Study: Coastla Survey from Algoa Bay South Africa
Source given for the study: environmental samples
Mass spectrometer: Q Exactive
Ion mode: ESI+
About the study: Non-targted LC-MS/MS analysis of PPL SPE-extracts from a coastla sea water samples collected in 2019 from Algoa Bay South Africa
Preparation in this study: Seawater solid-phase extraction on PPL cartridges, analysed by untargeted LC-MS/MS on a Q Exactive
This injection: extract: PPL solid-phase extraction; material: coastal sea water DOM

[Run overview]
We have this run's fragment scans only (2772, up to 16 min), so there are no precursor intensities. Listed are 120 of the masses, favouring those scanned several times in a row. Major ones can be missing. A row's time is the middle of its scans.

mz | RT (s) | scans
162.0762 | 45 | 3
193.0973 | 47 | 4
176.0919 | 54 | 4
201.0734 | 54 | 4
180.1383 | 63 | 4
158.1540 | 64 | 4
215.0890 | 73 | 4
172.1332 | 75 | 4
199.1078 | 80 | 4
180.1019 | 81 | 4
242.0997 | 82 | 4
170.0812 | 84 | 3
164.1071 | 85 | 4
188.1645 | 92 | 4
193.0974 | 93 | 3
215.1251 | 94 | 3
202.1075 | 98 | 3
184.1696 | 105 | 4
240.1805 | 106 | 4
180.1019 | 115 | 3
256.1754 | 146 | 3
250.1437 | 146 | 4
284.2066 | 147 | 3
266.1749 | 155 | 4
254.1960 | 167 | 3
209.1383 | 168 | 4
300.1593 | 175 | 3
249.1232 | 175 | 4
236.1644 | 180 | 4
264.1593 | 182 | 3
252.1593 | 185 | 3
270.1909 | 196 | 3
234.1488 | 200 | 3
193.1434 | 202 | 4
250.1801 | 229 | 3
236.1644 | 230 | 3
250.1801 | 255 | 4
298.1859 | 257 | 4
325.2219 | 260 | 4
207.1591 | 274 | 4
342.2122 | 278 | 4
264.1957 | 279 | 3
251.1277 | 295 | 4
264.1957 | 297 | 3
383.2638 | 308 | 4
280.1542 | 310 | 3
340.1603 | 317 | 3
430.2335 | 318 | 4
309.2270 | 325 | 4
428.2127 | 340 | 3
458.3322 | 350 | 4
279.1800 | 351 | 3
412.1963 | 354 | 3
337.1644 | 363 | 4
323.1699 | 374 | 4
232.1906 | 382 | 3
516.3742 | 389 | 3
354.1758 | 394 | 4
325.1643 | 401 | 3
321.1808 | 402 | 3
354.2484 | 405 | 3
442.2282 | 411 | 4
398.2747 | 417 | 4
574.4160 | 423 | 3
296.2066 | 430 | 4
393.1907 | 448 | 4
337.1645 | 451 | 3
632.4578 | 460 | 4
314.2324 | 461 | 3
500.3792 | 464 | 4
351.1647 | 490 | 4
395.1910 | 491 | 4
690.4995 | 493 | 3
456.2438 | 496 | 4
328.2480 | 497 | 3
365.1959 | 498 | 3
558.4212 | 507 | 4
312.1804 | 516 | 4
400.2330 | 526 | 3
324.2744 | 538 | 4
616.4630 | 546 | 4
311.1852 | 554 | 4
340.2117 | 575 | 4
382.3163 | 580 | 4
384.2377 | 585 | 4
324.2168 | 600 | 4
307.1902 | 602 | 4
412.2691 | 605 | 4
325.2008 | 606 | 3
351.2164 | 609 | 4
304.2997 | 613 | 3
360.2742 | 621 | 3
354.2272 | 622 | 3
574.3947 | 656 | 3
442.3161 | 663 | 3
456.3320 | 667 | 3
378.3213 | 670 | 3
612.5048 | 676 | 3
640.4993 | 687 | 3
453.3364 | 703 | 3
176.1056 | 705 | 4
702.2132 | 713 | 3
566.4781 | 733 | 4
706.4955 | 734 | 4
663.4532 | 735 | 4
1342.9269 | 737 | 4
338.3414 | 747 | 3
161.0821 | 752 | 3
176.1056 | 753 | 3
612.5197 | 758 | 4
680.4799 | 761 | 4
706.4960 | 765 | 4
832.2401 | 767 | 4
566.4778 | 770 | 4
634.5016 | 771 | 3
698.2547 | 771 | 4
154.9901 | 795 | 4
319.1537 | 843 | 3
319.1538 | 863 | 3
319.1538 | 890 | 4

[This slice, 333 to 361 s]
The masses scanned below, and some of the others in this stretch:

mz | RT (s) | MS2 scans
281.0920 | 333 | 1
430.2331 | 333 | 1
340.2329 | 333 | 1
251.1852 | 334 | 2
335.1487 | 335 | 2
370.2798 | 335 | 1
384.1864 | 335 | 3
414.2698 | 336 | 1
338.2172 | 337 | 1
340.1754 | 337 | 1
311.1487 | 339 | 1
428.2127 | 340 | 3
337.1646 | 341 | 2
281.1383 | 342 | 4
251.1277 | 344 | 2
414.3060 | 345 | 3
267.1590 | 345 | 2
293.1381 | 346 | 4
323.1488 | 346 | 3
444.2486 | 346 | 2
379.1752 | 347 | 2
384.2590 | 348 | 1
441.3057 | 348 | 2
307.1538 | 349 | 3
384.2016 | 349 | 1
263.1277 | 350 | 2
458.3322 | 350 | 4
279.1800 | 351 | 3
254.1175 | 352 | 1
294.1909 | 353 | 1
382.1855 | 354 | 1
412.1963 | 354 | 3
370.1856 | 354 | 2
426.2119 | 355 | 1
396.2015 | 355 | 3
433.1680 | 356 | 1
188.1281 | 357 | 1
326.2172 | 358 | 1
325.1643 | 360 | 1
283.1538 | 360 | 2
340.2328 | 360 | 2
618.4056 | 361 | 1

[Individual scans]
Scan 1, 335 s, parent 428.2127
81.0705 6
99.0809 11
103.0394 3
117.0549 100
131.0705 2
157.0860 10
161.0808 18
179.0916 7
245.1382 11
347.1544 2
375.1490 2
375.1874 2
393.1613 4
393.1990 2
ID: Formula only (level 4): C17H30O11, [M+NH4]+.
Annotated peaks:
- 245.1382 C12H21O5+
- 179.0916 C7H15O5+
- 161.0808 C7H13O4+
- 157.0860 C8H13O3+
- 117.0549 C5H9O3+
- 99.0809 C6H11O+
- 81.0705 C6H9+

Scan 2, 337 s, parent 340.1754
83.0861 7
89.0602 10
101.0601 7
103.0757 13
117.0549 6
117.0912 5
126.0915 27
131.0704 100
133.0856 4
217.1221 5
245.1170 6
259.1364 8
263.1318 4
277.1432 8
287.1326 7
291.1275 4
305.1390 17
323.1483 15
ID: Ion formula C17H26NO6+; adduct and structure open.
Annotated peaks:
- 323.1483 C17H23O6+ (NH3 lost)
- 305.1390 C17H21O5+ (H2O + NH3 lost)
- 277.1432 C16H21O4+ (CH5NO2 lost)
- 245.1170 C15H17O3+
- 217.1221 C14H17O2+
- 131.0704 C6H11O3+
- 117.0912 C6H13O2+
- 117.0549 C5H9O3+
- 103.0757 C5H11O2+
- 101.0601 C5H9O2+
- 89.0602 C4H9O2+
- 83.0861 C6H11+

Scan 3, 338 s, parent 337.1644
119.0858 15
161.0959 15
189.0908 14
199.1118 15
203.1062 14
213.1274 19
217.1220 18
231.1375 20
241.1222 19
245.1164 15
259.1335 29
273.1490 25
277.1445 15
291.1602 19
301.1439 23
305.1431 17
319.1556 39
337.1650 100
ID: Ion C18H25O6+, likely [M+H]+ of C18H24O6; structure open.
Annotated peaks:
- 337.1650 precursor
- 301.1439 C18H21O4+ (2 H2O lost)
- 291.1602 C17H23O4+ (CH2O2 lost)
- 277.1445 C16H21O4+ (C2H4O2 lost)
- 273.1490 C17H21O3+ (CH2O2 + H2O lost)
- 259.1335 C16H19O3+ (C2H6O3 lost)
- 245.1164 C15H17O3+ (C3H8O3 lost)
- 241.1222 C16H17O2+
- 231.1375 C15H19O2+
- 217.1220 C14H17O2+
- 213.1274 C15H17O+
- 203.1062 C13H15O2+
- 199.1118 C14H15O+
- 189.0908 C12H13O2+
- 161.0959 C11H13O+
- 119.0858 C9H11+

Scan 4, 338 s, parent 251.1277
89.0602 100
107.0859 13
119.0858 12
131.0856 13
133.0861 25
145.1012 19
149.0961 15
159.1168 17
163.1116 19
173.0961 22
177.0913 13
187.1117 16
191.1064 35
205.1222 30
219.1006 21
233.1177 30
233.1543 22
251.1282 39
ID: Ion formula C14H19O4+; adduct and structure open. This scan alone may not settle the call.
Annotated peaks:
- 251.1282 precursor
- 233.1177 C14H17O3+ (H2O lost)
- 205.1222 C13H17O2+ (CH2O2 lost)
- 191.1064 C12H15O2+ (C2H4O2 lost)
- 187.1117 C13H15O+ (CH2O2 + H2O lost)
- 177.0913 C11H13O2+ (C3H6O2 lost)
- 173.0961 C12H13O+ (C2H6O3 lost)
- 163.1116 C11H15O+ (C3H4O3 lost)
- 159.1168 C12H15+ (C2H4O4 lost)
- 149.0961 C10H13O+
- 131.0856 C10H11+
- 119.0858 C9H11+
- 107.0859 C8H11+

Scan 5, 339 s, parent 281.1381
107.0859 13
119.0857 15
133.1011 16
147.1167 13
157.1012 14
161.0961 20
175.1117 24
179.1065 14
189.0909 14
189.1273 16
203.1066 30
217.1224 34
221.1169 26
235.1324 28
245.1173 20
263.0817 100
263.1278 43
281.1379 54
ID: Ion C15H21O5+, likely [M+H]+ of C15H20O5; structure open.
Annotated peaks:
- 281.1379 precursor
- 263.1278 C15H19O4+ (H2O lost)
- 245.1173 C15H17O3+ (2 H2O lost)
- 235.1324 C14H19O3+ (CH2O2 lost)
- 221.1169 C13H17O3+ (C2H4O2 lost)
- 217.1224 C14H17O2+ (CH2O2 + H2O lost)
- 203.1066 C13H15O2+ (C2H6O3 lost)
- 189.1273 C13H17O+ (C2H4O4 lost)
- 189.0909 C12H13O2+ (C3H8O3 lost)
- 179.1065 C11H15O2+
- 175.1117 C12H15O+
- 161.0961 C11H13O+
- 157.1012 C12H13+
- 147.1167 C11H15+
- 119.0857 C9H11+
- 107.0859 C8H11+

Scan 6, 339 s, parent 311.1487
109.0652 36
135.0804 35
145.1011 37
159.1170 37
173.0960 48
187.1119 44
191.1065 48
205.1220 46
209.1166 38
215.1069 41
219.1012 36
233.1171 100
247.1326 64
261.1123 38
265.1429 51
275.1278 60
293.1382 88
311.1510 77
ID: Ion C16H23O6+, likely [M+H]+ of C16H22O6; structure open.
Annotated peaks:
- 311.1510 precursor
- 293.1382 C16H21O5+ (H2O lost)
- 275.1278 C16H19O4+ (2 H2O lost)
- 265.1429 C15H21O4+ (CH2O2 lost)
- 261.1123 C15H17O4+
- 247.1326 C15H19O3+ (CH2O2 + H2O lost)
- 233.1171 C14H17O3+ (C2H6O3 lost)
- 219.1012 C13H15O3+ (C3H8O3 lost)
- 215.1069 C14H15O2+
- 209.1166 C12H17O3+
- 205.1220 C13H17O2+
- 191.1065 C12H15O2+
- 187.1119 C13H15O+
- 173.0960 C12H13O+
- 159.1170 C12H15+
- 109.0652 C7H9O+

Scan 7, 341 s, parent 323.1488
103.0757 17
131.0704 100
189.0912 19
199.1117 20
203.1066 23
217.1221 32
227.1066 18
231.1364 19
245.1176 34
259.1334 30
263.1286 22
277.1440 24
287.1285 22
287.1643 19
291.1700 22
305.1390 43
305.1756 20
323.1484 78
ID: Ion C17H23O6+, likely [M+H]+ of C17H22O6; structure open.
Annotated peaks:
- 323.1484 precursor
- 305.1390 C17H21O5+ (H2O lost)
- 287.1285 C17H19O4+ (2 H2O lost)
- 277.1440 C16H21O4+ (CH2O2 lost)
- 263.1286 C15H19O4+ (C2H4O2 lost)
- 259.1334 C16H19O3+ (CH2O2 + H2O lost)
- 245.1176 C15H17O3+ (C2H6O3 lost)
- 227.1066 C15H15O2+
- 217.1221 C14H17O2+
- 203.1066 C13H15O2+
- 199.1117 C14H15O+
- 189.0912 C12H13O2+
- 131.0704 C6H11O3+
- 103.0757 C5H11O2+

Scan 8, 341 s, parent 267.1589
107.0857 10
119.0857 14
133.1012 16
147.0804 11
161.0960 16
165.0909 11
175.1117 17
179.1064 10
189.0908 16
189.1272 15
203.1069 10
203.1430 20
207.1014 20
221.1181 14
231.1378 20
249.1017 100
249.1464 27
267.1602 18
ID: Ion C15H23O4+, likely [M+H]+ of C15H22O4; structure open.
Annotated peaks:
- 267.1602 precursor
- 231.1378 C15H19O2+ (2 H2O lost)
- 221.1181 C13H17O3+ (C2H6O lost)
- 207.1014 C12H15O3+ (C3H8O lost)
- 203.1430 C14H19O+ (CH2O2 + H2O lost)
- 203.1069 C13H15O2+
- 189.1272 C13H17O+ (C2H6O3 lost)
- 189.0908 C12H13O2+
- 179.1064 C11H15O2+ (C4H8O2 lost)
- 175.1117 C12H15O+ (C3H8O3 lost)
- 165.0909 C10H13O2+
- 161.0960 C11H13O+
- 147.0804 C10H11O+
- 119.0857 C9H11+
- 107.0857 C8H11+

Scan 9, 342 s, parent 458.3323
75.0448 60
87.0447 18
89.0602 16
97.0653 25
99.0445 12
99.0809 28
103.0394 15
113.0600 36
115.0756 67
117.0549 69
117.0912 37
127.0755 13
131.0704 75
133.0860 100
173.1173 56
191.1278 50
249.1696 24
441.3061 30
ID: Ion C21H48NO9+, likely [M+NH4]+ of C21H44O9; structure open.
Annotated peaks:
- 441.3061 C21H45O9+ (NH3 lost)
- 249.1696 C12H25O5+
- 191.1278 C9H19O4+
- 173.1173 C9H17O3+
- 131.0704 C6H11O3+
- 127.0755 C7H11O2+
- 117.0912 C6H13O2+
- 117.0549 C5H9O3+
- 115.0756 C6H11O2+
- 113.0600 C6H9O2+
- 103.0394 C4H7O3+
- 99.0809 C6H11O+
- 99.0445 C5H7O2+
- 97.0653 C6H9O+
- 89.0602 C4H9O2+
- 87.0447 C4H7O2+
- 75.0448 C3H7O2+

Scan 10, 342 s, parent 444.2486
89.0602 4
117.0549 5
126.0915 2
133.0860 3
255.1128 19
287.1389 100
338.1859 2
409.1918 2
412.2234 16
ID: Ion C24H34N3O5+, likely [M+H]+ of C24H33N3O5; structure open.
Annotated peaks:
- 412.2234 C23H30N3O4+ (CH4O lost)
- 287.1389 C16H19N2O3+
- 255.1128 C15H15N2O2+
- 117.0549 C5H9O3+

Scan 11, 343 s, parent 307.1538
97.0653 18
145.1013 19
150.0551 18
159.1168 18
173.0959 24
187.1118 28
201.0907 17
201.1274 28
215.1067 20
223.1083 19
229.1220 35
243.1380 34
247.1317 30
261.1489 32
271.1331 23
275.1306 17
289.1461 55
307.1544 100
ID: Ion C17H23O5+, likely [M+H]+ of C17H22O5; structure open.
Annotated peaks:
- 307.1544 precursor
- 271.1331 C17H19O3+ (2 H2O lost)
- 261.1489 C16H21O3+ (CH2O2 lost)
- 243.1380 C16H19O2+ (CH2O2 + H2O lost)
- 229.1220 C15H17O2+ (C2H6O3 lost)
- 215.1067 C14H15O2+ (C3H8O3 lost)
- 201.1274 C14H17O+
- 201.0907 C13H13O2+
- 187.1118 C13H15O+
- 173.0959 C12H13O+
- 159.1168 C12H15+
- 97.0653 C6H9O+
Candidates for C17H22O5 [M+H]+, with the chance of each:
- Tenulin, CC1CC2OC(=O)C3(C)C2C(OC3(C)O)C2(C)C(=O)C=CC12, p=0.33
- none of these, p=0.67

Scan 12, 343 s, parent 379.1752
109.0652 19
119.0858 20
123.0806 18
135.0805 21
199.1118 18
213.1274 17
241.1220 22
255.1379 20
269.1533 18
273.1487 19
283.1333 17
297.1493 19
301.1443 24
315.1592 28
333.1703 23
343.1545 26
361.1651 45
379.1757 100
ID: Ion formula C20H27O7+; adduct and structure open.
Annotated peaks:
- 379.1757 precursor
- 361.1651 C20H25O6+ (H2O lost)
- 343.1545 C20H23O5+ (2 H2O lost)
- 333.1703 C19H25O5+ (CH2O2 lost)
- 315.1592 C19H23O4+ (CH2O2 + H2O lost)
- 301.1443 C18H21O4+ (C2H6O3 lost)
- 297.1493 C19H21O3+
- 283.1333 C18H19O3+
- 273.1487 C17H21O3+
- 269.1533 C18H21O2+
- 255.1379 C17H19O2+
- 241.1220 C16H17O2+
- 213.1274 C15H17O+
- 199.1118 C14H15O+
- 123.0806 C8H11O+
- 119.0858 C9H11+
- 109.0652 C7H9O+

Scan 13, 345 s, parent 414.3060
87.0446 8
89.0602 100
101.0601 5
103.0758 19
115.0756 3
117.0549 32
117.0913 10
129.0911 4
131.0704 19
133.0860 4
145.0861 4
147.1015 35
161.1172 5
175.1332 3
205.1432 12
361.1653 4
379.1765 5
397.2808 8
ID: Ion C19H44NO8+, likely [M+NH4]+ of C19H40O8; structure open.
Annotated peaks:
- 397.2808 C19H41O8+ (NH3 lost)
- 205.1432 C10H21O4+
- 161.1172 C8H17O3+
- 147.1015 C7H15O3+
- 131.0704 C6H11O3+
- 117.0913 C6H13O2+
- 117.0549 C5H9O3+
- 103.0758 C5H11O2+
- 101.0601 C5H9O2+
- 89.0602 C4H9O2+
- 87.0446 C4H7O2+

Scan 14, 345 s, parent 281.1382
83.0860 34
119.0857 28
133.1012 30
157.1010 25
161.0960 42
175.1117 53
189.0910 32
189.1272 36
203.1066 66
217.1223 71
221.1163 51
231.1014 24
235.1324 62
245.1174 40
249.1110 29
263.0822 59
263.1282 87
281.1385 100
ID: Ion C15H21O5+, likely [M+H]+ of C15H20O5; structure open.
Annotated peaks:
- 281.1385 precursor
- 263.1282 C15H19O4+ (H2O lost)
- 245.1174 C15H17O3+ (2 H2O lost)
- 235.1324 C14H19O3+ (CH2O2 lost)
- 231.1014 C14H15O3+
- 217.1223 C14H17O2+ (CH2O2 + H2O lost)
- 203.1066 C13H15O2+ (C2H6O3 lost)
- 189.1272 C13H17O+ (C2H4O4 lost)
- 189.0910 C12H13O2+ (C3H8O3 lost)
- 175.1117 C12H15O+
- 161.0960 C11H13O+
- 157.1010 C12H13+
- 119.0857 C9H11+
- 83.0860 C6H11+

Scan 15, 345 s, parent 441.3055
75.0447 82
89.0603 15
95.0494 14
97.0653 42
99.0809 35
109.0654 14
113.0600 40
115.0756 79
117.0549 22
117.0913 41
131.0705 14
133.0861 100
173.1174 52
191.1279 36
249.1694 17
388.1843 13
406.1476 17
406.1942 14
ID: Appears at about the same time as scan 9, and together they fit one molecule, C21H44O9, as [M+NH4]+ there and [M+H]+ here. So this ion is probably C21H45O9+.
Annotated peaks:
- 249.1694 C12H25O5+
- 191.1279 C9H19O4+
- 173.1174 C9H17O3+
- 131.0705 C6H11O3+
- 117.0913 C6H13O2+
- 117.0549 C5H9O3+
- 115.0756 C6H11O2+
- 113.0600 C6H9O2+
- 109.0654 C7H9O+
- 99.0809 C6H11O+
- 97.0653 C6H9O+
- 95.0494 C6H7O+
- 89.0603 C4H9O2+
- 75.0447 C3H7O2+

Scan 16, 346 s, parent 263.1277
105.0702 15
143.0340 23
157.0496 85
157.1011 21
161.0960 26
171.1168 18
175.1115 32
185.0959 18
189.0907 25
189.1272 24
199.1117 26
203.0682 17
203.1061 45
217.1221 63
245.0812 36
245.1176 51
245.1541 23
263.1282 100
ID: Ion formula C15H19O4+; adduct and structure open.
Annotated peaks:
- 263.1282 precursor
- 245.1176 C15H17O3+ (H2O lost)
- 217.1221 C14H17O2+ (CH2O2 lost)
- 203.1061 C13H15O2+ (C2H4O2 lost)
- 199.1117 C14H15O+ (CH2O2 + H2O lost)
- 189.1272 C13H17O+ (C2H2O3 lost)
- 189.0907 C12H13O2+ (C3H6O2 lost)
- 185.0959 C13H13O+ (C2H6O3 lost)
- 175.1115 C12H15O+ (C3H4O3 lost)
- 171.1168 C13H15+ (C2H4O4 lost)
- 161.0960 C11H13O+
- 157.1011 C12H13+
- 157.0496 C7H9O4+
- 143.0340 C6H7O4+
- 105.0702 C8H9+

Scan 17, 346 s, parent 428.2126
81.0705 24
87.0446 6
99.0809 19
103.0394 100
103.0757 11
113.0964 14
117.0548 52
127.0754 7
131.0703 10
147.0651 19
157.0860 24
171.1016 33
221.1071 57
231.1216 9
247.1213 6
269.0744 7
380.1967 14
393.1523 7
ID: Small ions: 171.1016 C9H15O3+, 157.0860 C8H13O3+, 147.0651 C6H11O4+, 131.0703 C6H11O3+, 127.0754 C7H11O2+, 117.0548 C5H9O3+, 113.0964 C7H13O+, 103.0757 C5H11O2+, 103.0394 C4H7O3+, 99.0809 C6H11O+, 87.0446 C4H7O2+.

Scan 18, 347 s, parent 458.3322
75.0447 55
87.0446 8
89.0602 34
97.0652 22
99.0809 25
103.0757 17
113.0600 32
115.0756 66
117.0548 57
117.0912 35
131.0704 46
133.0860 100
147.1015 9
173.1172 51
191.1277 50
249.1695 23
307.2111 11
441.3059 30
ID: Ion C21H48NO9+, likely [M+NH4]+ of C21H44O9; structure open.
Annotated peaks:
- 441.3059 C21H45O9+ (NH3 lost)
- 249.1695 C12H25O5+
- 191.1277 C9H19O4+
- 173.1172 C9H17O3+
- 147.1015 C7H15O3+
- 131.0704 C6H11O3+
- 117.0912 C6H13O2+
- 117.0548 C5H9O3+
- 115.0756 C6H11O2+
- 113.0600 C6H9O2+
- 103.0757 C5H11O2+
- 99.0809 C6H11O+
- 97.0652 C6H9O+
- 89.0602 C4H9O2+
- 87.0446 C4H7O2+
- 75.0447 C3H7O2+

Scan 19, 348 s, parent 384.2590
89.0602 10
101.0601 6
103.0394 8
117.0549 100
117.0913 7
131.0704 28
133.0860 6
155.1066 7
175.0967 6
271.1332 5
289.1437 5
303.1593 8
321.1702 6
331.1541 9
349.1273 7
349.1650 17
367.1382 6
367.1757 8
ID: Ion C17H38NO8+, likely [M+NH4]+ of C17H34O8; structure open. Likely class: Carboxylic acids and derivatives.
Annotated peaks:
- 175.0967 C8H15O4+
- 155.1066 C9H15O2+
- 131.0704 C6H11O3+
- 117.0913 C6H13O2+
- 117.0549 C5H9O3+
- 103.0394 C4H7O3+
- 101.0601 C5H9O2+
- 89.0602 C4H9O2+

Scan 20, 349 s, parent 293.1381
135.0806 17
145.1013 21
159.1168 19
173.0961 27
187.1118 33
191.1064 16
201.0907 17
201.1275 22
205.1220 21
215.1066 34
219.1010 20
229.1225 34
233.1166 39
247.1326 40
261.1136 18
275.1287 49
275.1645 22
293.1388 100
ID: Ion formula C16H21O5+; adduct and structure open.
Annotated peaks:
- 293.1388 precursor
- 275.1287 C16H19O4+ (H2O lost)
- 247.1326 C15H19O3+ (CH2O2 lost)
- 233.1166 C14H17O3+ (C2H4O2 lost)
- 229.1225 C15H17O2+ (CH2O2 + H2O lost)
- 219.1010 C13H15O3+ (C3H6O2 lost)
- 215.1066 C14H15O2+ (C2H6O3 lost)
- 205.1220 C13H17O2+ (C3H4O3 lost)
- 201.1275 C14H17O+ (C2H4O4 lost)
- 201.0907 C13H13O2+ (C3H8O3 lost)
- 191.1064 C12H15O2+
- 187.1118 C13H15O+
- 173.0961 C12H13O+
- 159.1168 C12H15+

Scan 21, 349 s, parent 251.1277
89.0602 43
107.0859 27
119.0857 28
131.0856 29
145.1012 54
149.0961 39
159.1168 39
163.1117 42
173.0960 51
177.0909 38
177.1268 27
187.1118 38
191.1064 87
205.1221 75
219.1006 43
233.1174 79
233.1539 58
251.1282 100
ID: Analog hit: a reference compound | CC(C(=O)O)=C1CCC2(C)CCC(=O)C(C)C2C1=O | [M+H]+ | delta -14.0157 | -CH2. (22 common, 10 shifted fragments) So [M+H]+ of C14H18O4. The link is tentative.
Annotated peaks:
- 251.1282 precursor
- 233.1174 C14H17O3+ (H2O lost)
- 205.1221 C13H17O2+ (CH2O2 lost)
- 191.1064 C12H15O2+ (C2H4O2 lost)
- 187.1118 C13H15O+ (CH2O2 + H2O lost)
- 177.1268 C12H17O+ (C2H2O3 lost)
- 177.0909 C11H13O2+ (C3H6O2 lost)
- 173.0960 C12H13O+ (C2H6O3 lost)
- 163.1117 C11H15O+ (C3H4O3 lost)
- 159.1168 C12H15+ (C2H4O4 lost)
- 149.0961 C10H13O+
- 131.0856 C10H11+
- 119.0857 C9H11+
- 107.0859 C8H11+

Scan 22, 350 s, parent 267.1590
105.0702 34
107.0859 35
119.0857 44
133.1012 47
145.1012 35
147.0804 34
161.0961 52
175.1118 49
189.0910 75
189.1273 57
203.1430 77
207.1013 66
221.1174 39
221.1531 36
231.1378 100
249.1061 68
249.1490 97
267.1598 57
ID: Ion formula C15H23O4+; adduct and structure open. Likely class: Prenol lipids.
Annotated peaks:
- 267.1598 precursor
- 249.1490 C15H21O3+ (H2O lost)
- 231.1378 C15H19O2+ (2 H2O lost)
- 221.1531 C14H21O2+ (CH2O2 lost)
- 221.1174 C13H17O3+ (C2H6O lost)
- 207.1013 C12H15O3+ (C3H8O lost)
- 203.1430 C14H19O+ (CH2O2 + H2O lost)
- 189.1273 C13H17O+ (C2H6O3 lost)
- 189.0910 C12H13O2+
- 175.1118 C12H15O+ (C3H8O3 lost)
- 161.0961 C11H13O+
- 147.0804 C10H11O+
- 119.0857 C9H11+
- 107.0859 C8H11+
- 105.0702 C8H9+

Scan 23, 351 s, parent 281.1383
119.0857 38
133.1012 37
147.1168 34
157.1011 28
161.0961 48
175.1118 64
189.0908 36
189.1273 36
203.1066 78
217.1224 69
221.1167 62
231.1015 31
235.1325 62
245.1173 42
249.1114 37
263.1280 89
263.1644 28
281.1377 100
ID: Ion C15H21O5+, likely [M+H]+ of C15H20O5; structure open.
Annotated peaks:
- 281.1377 precursor
- 263.1280 C15H19O4+ (H2O lost)
- 249.1114 C14H17O4+ (CH4O lost)
- 245.1173 C15H17O3+ (2 H2O lost)
- 235.1325 C14H19O3+ (CH2O2 lost)
- 231.1015 C14H15O3+
- 221.1167 C13H17O3+ (C2H4O2 lost)
- 217.1224 C14H17O2+ (CH2O2 + H2O lost)
- 203.1066 C13H15O2+ (C2H6O3 lost)
- 189.1273 C13H17O+ (C2H4O4 lost)
- 189.0908 C12H13O2+ (C3H8O3 lost)
- 175.1118 C12H15O+
- 161.0961 C11H13O+
- 157.1011 C12H13+
- 147.1168 C11H15+
- 119.0857 C9H11+

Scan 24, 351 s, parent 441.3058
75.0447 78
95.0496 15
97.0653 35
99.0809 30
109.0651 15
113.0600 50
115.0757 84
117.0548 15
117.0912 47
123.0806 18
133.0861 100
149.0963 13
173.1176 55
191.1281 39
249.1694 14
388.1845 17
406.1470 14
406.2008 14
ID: Comes out with scan 9, and together they fit one molecule, C21H44O9, as [M+NH4]+ there and [M+H]+ here. That would make the ion C21H45O9+.
Annotated peaks:
- 249.1694 C12H25O5+
- 191.1281 C9H19O4+
- 173.1176 C9H17O3+
- 149.0963 C10H13O+
- 123.0806 C8H11O+
- 117.0912 C6H13O2+
- 117.0548 C5H9O3+
- 115.0757 C6H11O2+
- 113.0600 C6H9O2+
- 109.0651 C7H9O+
- 99.0809 C6H11O+
- 97.0653 C6H9O+
- 95.0496 C6H7O+
- 75.0447 C3H7O2+

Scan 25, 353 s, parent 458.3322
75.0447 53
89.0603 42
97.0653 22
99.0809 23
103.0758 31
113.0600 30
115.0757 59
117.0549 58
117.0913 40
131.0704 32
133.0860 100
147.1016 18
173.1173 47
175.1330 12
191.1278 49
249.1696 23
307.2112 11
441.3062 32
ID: Ion C21H48NO9+, likely [M+NH4]+ of C21H44O9; structure open.
Annotated peaks:
- 441.3062 C21H45O9+ (NH3 lost)
- 249.1696 C12H25O5+
- 191.1278 C9H19O4+
- 175.1330 C9H19O3+
- 173.1173 C9H17O3+
- 147.1016 C7H15O3+
- 131.0704 C6H11O3+
- 117.0913 C6H13O2+
- 117.0549 C5H9O3+
- 115.0757 C6H11O2+
- 113.0600 C6H9O2+
- 103.0758 C5H11O2+
- 99.0809 C6H11O+
- 97.0653 C6H9O+
- 89.0603 C4H9O2+
- 75.0447 C3H7O2+

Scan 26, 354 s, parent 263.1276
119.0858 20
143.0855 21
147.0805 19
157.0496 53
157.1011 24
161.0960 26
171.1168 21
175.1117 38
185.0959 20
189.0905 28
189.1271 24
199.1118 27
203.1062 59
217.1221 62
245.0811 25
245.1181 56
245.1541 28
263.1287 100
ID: Ion formula C15H19O4+; adduct and structure open.
Annotated peaks:
- 263.1287 precursor
- 245.1181 C15H17O3+ (H2O lost)
- 217.1221 C14H17O2+ (CH2O2 lost)
- 203.1062 C13H15O2+ (C2H4O2 lost)
- 199.1118 C14H15O+ (CH2O2 + H2O lost)
- 189.1271 C13H17O+ (C2H2O3 lost)
- 189.0905 C12H13O2+ (C3H6O2 lost)
- 185.0959 C13H13O+ (C2H6O3 lost)
- 175.1117 C12H15O+ (C3H4O3 lost)
- 171.1168 C13H15+ (C2H4O4 lost)
- 161.0960 C11H13O+
- 157.1011 C12H13+
- 157.0496 C7H9O4+
- 147.0805 C10H11O+
- 143.0855 C11H11+
- 119.0858 C9H11+

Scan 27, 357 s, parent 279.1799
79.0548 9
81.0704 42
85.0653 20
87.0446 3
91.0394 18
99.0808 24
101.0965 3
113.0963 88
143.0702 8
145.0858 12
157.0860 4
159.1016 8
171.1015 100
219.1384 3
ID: Ion C13H27O6+, likely [M+H]+ of C13H26O6; structure open. This scan alone may not settle the call.
Annotated peaks:
- 159.1016 C8H15O3+
- 143.0702 C7H11O3+
- 113.0963 C7H13O+
- 99.0808 C6H11O+
- 91.0394 C3H7O3+
- 85.0653 C5H9O+
- 81.0704 C6H9+
- 79.0548 C6H7+

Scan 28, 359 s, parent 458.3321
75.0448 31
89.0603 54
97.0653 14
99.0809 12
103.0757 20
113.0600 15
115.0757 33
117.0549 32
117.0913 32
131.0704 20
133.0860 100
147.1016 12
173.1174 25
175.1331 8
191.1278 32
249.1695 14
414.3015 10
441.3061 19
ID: Ion C21H48NO9+, likely [M+NH4]+ of C21H44O9; structure open.
Annotated peaks:
- 441.3061 C21H45O9+ (NH3 lost)
- 249.1695 C12H25O5+
- 191.1278 C9H19O4+
- 175.1331 C9H19O3+
- 173.1174 C9H17O3+
- 147.1016 C7H15O3+
- 131.0704 C6H11O3+
- 117.0913 C6H13O2+
- 117.0549 C5H9O3+
- 115.0757 C6H11O2+
- 113.0600 C6H9O2+
- 103.0757 C5H11O2+
- 99.0809 C6H11O+
- 97.0653 C6H9O+
- 89.0603 C4H9O2+
- 75.0448 C3H7O2+

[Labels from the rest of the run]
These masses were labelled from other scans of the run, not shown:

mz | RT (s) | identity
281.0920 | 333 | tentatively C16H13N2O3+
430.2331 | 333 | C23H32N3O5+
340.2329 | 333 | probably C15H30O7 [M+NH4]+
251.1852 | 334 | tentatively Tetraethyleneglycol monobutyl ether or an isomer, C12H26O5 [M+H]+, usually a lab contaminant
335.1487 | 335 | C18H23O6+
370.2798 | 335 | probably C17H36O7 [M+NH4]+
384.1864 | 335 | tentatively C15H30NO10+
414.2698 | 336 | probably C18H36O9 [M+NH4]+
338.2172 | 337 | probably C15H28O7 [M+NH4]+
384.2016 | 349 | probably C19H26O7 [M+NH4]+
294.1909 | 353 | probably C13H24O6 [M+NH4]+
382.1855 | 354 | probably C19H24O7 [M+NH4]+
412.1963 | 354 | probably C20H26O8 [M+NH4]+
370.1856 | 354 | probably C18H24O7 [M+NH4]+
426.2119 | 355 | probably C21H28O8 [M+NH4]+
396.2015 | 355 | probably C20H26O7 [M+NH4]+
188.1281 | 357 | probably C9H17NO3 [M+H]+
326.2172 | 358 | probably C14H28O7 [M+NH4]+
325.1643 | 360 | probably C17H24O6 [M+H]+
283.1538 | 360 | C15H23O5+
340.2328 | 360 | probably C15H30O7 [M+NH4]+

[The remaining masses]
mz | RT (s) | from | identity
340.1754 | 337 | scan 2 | C17H26NO6+
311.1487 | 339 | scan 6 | probably C16H22O6 [M+H]+
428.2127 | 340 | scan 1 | probably C17H30O11 [M+NH4]+
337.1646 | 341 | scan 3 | probably C18H24O6 [M+H]+
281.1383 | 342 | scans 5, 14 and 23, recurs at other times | probably C15H20O5 [M+H]+ (perhaps background, or a peak's tail)
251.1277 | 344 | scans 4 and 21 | probably C14H18O4 [M+H]+
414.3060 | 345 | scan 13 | probably C19H40O8 [M+NH4]+
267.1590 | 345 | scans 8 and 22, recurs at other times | probably C15H22O4 [M+H]+ (perhaps background, or a peak's tail)
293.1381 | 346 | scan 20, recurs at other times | C16H21O5+ (perhaps background, or a peak's tail)
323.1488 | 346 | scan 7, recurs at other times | probably C17H22O6 [M+H]+ (perhaps background, or a peak's tail)
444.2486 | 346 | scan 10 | probably C24H33N3O5 [M+H]+
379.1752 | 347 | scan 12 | C20H27O7+
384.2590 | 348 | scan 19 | probably C17H34O8 [M+NH4]+
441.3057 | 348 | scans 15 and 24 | probably C21H44O9 [M+H]+
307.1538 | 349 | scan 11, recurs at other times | probably C17H22O5 [M+H]+ (perhaps background, or a peak's tail)
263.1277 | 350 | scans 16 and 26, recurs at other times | C15H19O4+ (perhaps background, or a peak's tail)
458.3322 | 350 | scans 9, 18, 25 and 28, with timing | probably [M+NH4]+ of the molecule that gives 441.3057 (C21H44O9)
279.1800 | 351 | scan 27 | probably C13H26O6 [M+H]+
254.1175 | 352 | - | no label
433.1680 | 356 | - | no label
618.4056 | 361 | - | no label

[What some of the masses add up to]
- At 348 s, 2 masses probably come from one molecule, C21H44O9: 441.3057 [M+H]+ and 458.3322 [M+NH4]+.